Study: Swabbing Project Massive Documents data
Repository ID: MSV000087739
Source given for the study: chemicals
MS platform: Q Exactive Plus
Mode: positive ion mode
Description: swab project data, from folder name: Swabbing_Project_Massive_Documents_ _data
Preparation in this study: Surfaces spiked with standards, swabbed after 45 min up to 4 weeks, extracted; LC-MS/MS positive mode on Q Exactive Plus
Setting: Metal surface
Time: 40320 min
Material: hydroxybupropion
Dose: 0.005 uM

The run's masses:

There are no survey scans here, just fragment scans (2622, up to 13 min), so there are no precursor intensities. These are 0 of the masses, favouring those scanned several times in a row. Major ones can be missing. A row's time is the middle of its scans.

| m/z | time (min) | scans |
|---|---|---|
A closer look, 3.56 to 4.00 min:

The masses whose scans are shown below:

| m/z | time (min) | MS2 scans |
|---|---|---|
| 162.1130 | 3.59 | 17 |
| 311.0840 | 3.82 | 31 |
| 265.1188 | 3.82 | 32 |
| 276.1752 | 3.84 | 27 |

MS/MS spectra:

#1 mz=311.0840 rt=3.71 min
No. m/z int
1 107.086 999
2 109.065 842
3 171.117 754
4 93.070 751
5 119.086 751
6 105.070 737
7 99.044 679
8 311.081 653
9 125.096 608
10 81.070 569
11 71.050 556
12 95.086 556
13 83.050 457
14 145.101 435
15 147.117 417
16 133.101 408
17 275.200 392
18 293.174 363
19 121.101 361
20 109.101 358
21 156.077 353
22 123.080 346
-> Likely Sulfadimethoxine, COc1cc(NS(=O)(=O)c2ccc(N)cc2)nc(OC)n1 or a close isomer (C12H14N4O4S, [M+H]+). Likely class: Benzene and substituted derivatives. A better scan would help confirm this.
Peak formulas, by exact mass:
  311.081: C12H15N4O4S+ (precursor)
  156.077: C6H10N3O2+
  133.101: C10H13+
  125.096: C8H13O+
  121.101: C9H13+
  119.086: C9H11+
  109.101: C8H13+
  109.065: C7H9O+
  107.086: C8H11+
  105.070: C8H9+
  99.044: C5H7O2+
  95.086: C7H11+
  93.070: C7H9+
  83.050: C5H7O+
  81.070: C6H9+
  71.050: C4H7O+
Chance of each structure for C12H14N4O4S [M+H]+:
  Sulfadimethoxine, COc1cc(NS(=O)(=O)c2ccc(N)cc2)nc(OC)n1 0.35
  Sulfadoxine, COc1ncnc(NS(=O)(=O)c2ccc(N)cc2)c1OC 0.07
  sulphamoprine, COc1cc(OC)nc(NS(=O)(=O)c2ccc(N)cc2)n1 0.05
  none of these 0.53

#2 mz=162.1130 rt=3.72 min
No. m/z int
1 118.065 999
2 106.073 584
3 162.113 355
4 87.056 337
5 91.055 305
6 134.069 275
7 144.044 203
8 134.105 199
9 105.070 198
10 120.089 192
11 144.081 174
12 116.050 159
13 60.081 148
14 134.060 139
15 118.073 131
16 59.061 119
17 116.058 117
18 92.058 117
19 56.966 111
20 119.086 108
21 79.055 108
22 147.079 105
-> Composition C7H16NO3+; not identified further. A better scan would help confirm this. Some main peaks are unassigned, so the spectrum may be mixed.

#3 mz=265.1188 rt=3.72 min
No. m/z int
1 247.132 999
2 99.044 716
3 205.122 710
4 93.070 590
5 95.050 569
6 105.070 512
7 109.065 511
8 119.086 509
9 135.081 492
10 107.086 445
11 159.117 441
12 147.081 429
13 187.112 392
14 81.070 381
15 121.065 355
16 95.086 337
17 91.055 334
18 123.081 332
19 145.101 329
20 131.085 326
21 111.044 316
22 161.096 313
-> Composition C13H17N2O4+; not identified further. Likely class: Carboxylic acids and derivatives. A better scan would help confirm this.
Peak formulas, by exact mass:
  161.096: C11H13O+
  159.117: C12H15+
  147.081: C10H11O+
  145.101: C11H13+
  135.081: C9H11O+
  131.085: C10H11+
  121.065: C8H9O+
  119.086: C9H11+
  111.044: C6H7O2+
  109.065: C7H9O+
  107.086: C8H11+
  105.070: C8H9+
  99.044: C5H7O2+
  95.086: C7H11+
  95.050: C6H7O+
  93.070: C7H9+
  91.055: C7H7+
  81.070: C6H9+

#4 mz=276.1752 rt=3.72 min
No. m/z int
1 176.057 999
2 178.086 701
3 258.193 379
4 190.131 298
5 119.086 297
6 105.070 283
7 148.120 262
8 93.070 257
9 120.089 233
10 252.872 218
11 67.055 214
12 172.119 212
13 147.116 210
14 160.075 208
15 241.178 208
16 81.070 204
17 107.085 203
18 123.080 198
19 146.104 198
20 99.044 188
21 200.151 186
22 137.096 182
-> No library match. No formula scored well. Small ions: 119.086 C9H11+, 105.070 C8H9+, 93.070 C7H9+, 81.070 C6H9+, 67.055 C5H7+.

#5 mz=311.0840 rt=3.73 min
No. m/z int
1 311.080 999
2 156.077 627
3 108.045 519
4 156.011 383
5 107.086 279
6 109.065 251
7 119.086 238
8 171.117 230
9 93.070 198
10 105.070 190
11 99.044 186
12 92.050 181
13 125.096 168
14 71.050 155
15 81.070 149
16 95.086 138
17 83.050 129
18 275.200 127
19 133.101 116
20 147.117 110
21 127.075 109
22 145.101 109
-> Likely Sulfadimethoxine, COc1cc(NS(=O)(=O)c2ccc(N)cc2)nc(OC)n1 or a close isomer (C12H14N4O4S, [M+H]+). A better scan would help confirm this.
Peak formulas, by exact mass:
  311.080: C12H15N4O4S+ (precursor)
  156.077: C6H10N3O2+
  156.011: C6H6NO2S+
  133.101: C10H13+
  127.075: C7H11O2+
  125.096: C8H13O+
  119.086: C9H11+
  109.065: C7H9O+
  108.045: C6H6NO+
  107.086: C8H11+
  105.070: C8H9+
  99.044: C5H7O2+
  95.086: C7H11+
  93.070: C7H9+
  92.050: C6H6N+
  83.050: C5H7O+
  81.070: C6H9+
  71.050: C4H7O+
Chance of each structure for C12H14N4O4S [M+H]+:
  Sulfadimethoxine, COc1cc(NS(=O)(=O)c2ccc(N)cc2)nc(OC)n1 0.31
  Sulfadoxine, COc1ncnc(NS(=O)(=O)c2ccc(N)cc2)c1OC 0.06
  sulphamoprine, COc1cc(OC)nc(NS(=O)(=O)c2ccc(N)cc2)n1 0.05
  none of these 0.58

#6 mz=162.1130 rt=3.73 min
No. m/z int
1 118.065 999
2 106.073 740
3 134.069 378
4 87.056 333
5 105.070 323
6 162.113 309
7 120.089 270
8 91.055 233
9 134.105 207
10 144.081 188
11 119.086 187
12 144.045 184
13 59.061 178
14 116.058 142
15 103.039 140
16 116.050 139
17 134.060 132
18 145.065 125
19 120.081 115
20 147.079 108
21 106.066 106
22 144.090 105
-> Composition C7H16NO3+; not identified further. Some main peaks are unassigned, so the spectrum may be mixed.

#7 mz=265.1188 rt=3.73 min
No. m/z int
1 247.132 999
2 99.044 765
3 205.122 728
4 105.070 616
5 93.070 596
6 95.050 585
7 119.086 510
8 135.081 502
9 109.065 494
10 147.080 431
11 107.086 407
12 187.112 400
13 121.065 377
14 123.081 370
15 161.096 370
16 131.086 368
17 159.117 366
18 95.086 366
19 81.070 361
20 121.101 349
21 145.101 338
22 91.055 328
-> Composition C13H17N2O4+; not identified further. Likely class: Carboxylic acids and derivatives. A better scan would help confirm this.
Peak formulas, by exact mass:
  161.096: C11H13O+
  159.117: C12H15+
  147.080: C10H11O+
  145.101: C11H13+
  135.081: C9H11O+
  131.086: C10H11+
  121.101: C9H13+
  121.065: C8H9O+
  119.086: C9H11+
  109.065: C7H9O+
  107.086: C8H11+
  105.070: C8H9+
  99.044: C5H7O2+
  95.086: C7H11+
  95.050: C6H7O+
  93.070: C7H9+
  91.055: C7H7+
  81.070: C6H9+

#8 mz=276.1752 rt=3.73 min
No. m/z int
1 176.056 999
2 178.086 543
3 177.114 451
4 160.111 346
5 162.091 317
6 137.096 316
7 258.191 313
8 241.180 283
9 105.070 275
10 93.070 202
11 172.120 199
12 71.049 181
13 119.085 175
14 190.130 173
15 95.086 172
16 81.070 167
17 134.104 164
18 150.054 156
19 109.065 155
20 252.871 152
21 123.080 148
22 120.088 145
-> Tentative composition C20H22N+. The call may need more than this one scan.

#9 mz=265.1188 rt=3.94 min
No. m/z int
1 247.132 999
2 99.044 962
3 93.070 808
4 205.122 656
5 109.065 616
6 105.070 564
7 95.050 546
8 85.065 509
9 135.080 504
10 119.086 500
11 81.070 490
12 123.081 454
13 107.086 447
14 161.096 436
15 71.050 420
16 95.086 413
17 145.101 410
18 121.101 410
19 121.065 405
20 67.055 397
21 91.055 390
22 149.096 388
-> Composition C13H17N2O4+; not identified further. Likely class: Carboxylic acids and derivatives. A better scan would help confirm this.
Peak formulas, by exact mass:
  161.096: C11H13O+
  149.096: C10H13O+
  145.101: C11H13+
  135.080: C9H11O+
  121.101: C9H13+
  121.065: C8H9O+
  119.086: C9H11+
  109.065: C7H9O+
  107.086: C8H11+
  105.070: C8H9+
  99.044: C5H7O2+
  95.086: C7H11+
  95.050: C6H7O+
  93.070: C7H9+
  91.055: C7H7+
  85.065: C5H9O+
  81.070: C6H9+
  71.050: C4H7O+
  67.055: C5H7+

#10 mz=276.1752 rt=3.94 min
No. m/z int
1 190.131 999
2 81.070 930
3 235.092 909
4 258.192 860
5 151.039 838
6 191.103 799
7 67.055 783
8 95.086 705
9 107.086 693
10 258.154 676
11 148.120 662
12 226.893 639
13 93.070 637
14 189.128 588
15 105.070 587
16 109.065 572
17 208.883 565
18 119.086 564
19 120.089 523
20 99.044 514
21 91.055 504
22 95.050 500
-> Tentative composition C20H22N+. A better scan would help confirm this.

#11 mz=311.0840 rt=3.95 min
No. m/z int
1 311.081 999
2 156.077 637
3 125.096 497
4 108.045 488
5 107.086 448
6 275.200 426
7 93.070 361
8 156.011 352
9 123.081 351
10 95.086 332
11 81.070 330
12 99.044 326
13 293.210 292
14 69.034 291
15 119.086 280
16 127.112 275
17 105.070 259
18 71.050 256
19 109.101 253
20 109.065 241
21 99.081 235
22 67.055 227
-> Likely Sulfadimethoxine, COc1cc(NS(=O)(=O)c2ccc(N)cc2)nc(OC)n1 or a close isomer (C12H14N4O4S, [M+H]+). Likely class: Benzene and substituted derivatives. A better scan would help confirm this.
Peak formulas, by exact mass:
  311.081: C12H15N4O4S+ (precursor)
  156.077: C6H10N3O2+
  156.011: C6H6NO2S+
  125.096: C8H13O+
  119.086: C9H11+
  109.101: C8H13+
  109.065: C7H9O+
  108.045: C6H6NO+
  107.086: C8H11+
  105.070: C8H9+
  99.081: C6H11O+
  99.044: C5H7O2+
  95.086: C7H11+
  93.070: C7H9+
  81.070: C6H9+
  71.050: C4H7O+
  69.034: C4H5O+
  67.055: C5H7+
Chance of each structure for C12H14N4O4S [M+H]+:
  Sulfadimethoxine, COc1cc(NS(=O)(=O)c2ccc(N)cc2)nc(OC)n1 0.35
  Sulfadoxine, COc1ncnc(NS(=O)(=O)c2ccc(N)cc2)c1OC 0.07
  sulphamoprine, COc1cc(OC)nc(NS(=O)(=O)c2ccc(N)cc2)n1 0.05
  none of these 0.53

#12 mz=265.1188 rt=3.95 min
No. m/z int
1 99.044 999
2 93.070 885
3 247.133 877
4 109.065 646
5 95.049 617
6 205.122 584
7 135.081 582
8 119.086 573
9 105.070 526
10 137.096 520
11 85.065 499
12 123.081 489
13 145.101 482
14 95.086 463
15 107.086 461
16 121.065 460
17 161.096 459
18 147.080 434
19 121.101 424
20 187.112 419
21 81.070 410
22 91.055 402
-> [M+H]+ of C13H16N2O4, probably Phenylacetylglutamine, NC(=O)CCC(NC(=O)Cc1ccccc1)C(=O)O. Likely class: Carboxylic acids and derivatives. A better scan would help confirm this.
Peak formulas, by exact mass:
  161.096: C11H13O+
  147.080: C10H11O+
  145.101: C11H13+
  137.096: C9H13O+
  135.081: C9H11O+
  121.101: C9H13+
  121.065: C8H9O+ from *C(=O)Cc1ccccc1
  119.086: C9H11+
  109.065: C7H9O+
  107.086: C8H11+
  105.070: C8H9+
  99.044: C5H7O2+
  95.086: C7H11+
  95.049: C6H7O+
  93.070: C7H9+ from *Cc1ccccc1
  91.055: C7H7+ benzyl/tropylium
  85.065: C5H9O+
  81.070: C6H9+
Chance of each structure for C13H16N2O4 [M+H]+:
  Phenylacetylglutamine, NC(=O)CCC(NC(=O)Cc1ccccc1)C(=O)O 0.84
  none of these 0.16

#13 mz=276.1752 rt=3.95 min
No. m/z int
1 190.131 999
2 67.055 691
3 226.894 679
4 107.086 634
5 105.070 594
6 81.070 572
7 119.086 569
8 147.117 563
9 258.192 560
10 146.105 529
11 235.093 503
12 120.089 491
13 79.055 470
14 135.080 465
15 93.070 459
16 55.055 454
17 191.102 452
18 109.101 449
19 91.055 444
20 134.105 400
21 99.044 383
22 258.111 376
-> Tentative composition C20H22N+. A better scan would help confirm this.

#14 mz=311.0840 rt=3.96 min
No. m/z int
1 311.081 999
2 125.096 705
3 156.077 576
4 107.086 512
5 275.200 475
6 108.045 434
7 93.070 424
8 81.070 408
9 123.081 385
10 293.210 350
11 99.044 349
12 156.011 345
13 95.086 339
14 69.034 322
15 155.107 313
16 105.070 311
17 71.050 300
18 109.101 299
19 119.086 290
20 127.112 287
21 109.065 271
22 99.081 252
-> Likely Sulfadimethoxine, COc1cc(NS(=O)(=O)c2ccc(N)cc2)nc(OC)n1 or a close isomer (C12H14N4O4S, [M+H]+). Likely class: Benzene and substituted derivatives. A better scan would help confirm this.
Peak formulas, by exact mass:
  311.081: C12H15N4O4S+ (precursor)
  156.077: C6H10N3O2+
  156.011: C6H6NO2S+
  155.107: C9H15O2+
  125.096: C8H13O+
  119.086: C9H11+
  109.101: C8H13+
  109.065: C7H9O+
  108.045: C6H6NO+
  107.086: C8H11+
  105.070: C8H9+
  99.081: C6H11O+
  99.044: C5H7O2+
  95.086: C7H11+
  93.070: C7H9+
  81.070: C6H9+
  71.050: C4H7O+
  69.034: C4H5O+
Chance of each structure for C12H14N4O4S [M+H]+:
  Sulfadimethoxine, COc1cc(NS(=O)(=O)c2ccc(N)cc2)nc(OC)n1 0.35
  Sulfadoxine, COc1ncnc(NS(=O)(=O)c2ccc(N)cc2)c1OC 0.07
  sulphamoprine, COc1cc(OC)nc(NS(=O)(=O)c2ccc(N)cc2)n1 0.05
  none of these 0.53

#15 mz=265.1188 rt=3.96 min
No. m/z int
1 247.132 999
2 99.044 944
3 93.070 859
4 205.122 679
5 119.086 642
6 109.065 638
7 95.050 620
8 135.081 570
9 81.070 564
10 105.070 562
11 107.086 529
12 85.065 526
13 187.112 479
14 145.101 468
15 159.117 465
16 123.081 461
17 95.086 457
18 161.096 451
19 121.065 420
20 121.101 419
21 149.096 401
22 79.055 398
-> Composition C13H17N2O4+; not identified further. Likely class: Carboxylic acids and derivatives. A better scan would help confirm this.
Peak formulas, by exact mass:
  161.096: C11H13O+
  159.117: C12H15+
  149.096: C10H13O+
  145.101: C11H13+
  135.081: C9H11O+
  121.101: C9H13+
  121.065: C8H9O+
  119.086: C9H11+
  109.065: C7H9O+
  107.086: C8H11+
  105.070: C8H9+
  99.044: C5H7O2+
  95.086: C7H11+
  95.050: C6H7O+
  93.070: C7H9+
  85.065: C5H9O+
  81.070: C6H9+
  79.055: C6H7+

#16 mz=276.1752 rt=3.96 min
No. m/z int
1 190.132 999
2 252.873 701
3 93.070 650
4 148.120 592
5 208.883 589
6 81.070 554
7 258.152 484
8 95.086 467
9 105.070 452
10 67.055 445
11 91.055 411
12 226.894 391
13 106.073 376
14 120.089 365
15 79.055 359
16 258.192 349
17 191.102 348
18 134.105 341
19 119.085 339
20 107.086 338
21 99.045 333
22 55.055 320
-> Tentative composition C20H22N+. A better scan would help confirm this.

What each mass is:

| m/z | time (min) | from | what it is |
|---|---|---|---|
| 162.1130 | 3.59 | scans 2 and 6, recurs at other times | probably C7H16NO3+ (the spectrum may be mixed) (perhaps background, or a peak's tail) |
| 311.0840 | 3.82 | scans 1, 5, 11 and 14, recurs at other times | likely Sulfadimethoxine or an isomer, C12H14N4O4S [M+H]+, often an added standard (perhaps background, or a peak's tail) |
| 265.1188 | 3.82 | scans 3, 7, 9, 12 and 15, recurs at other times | likely Phenylacetylglutamine, C13H16N2O4 [M+H]+ (perhaps background, or a peak's tail) |
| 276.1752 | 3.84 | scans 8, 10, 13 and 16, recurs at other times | tentatively C20H22N+ (perhaps background, or a peak's tail) |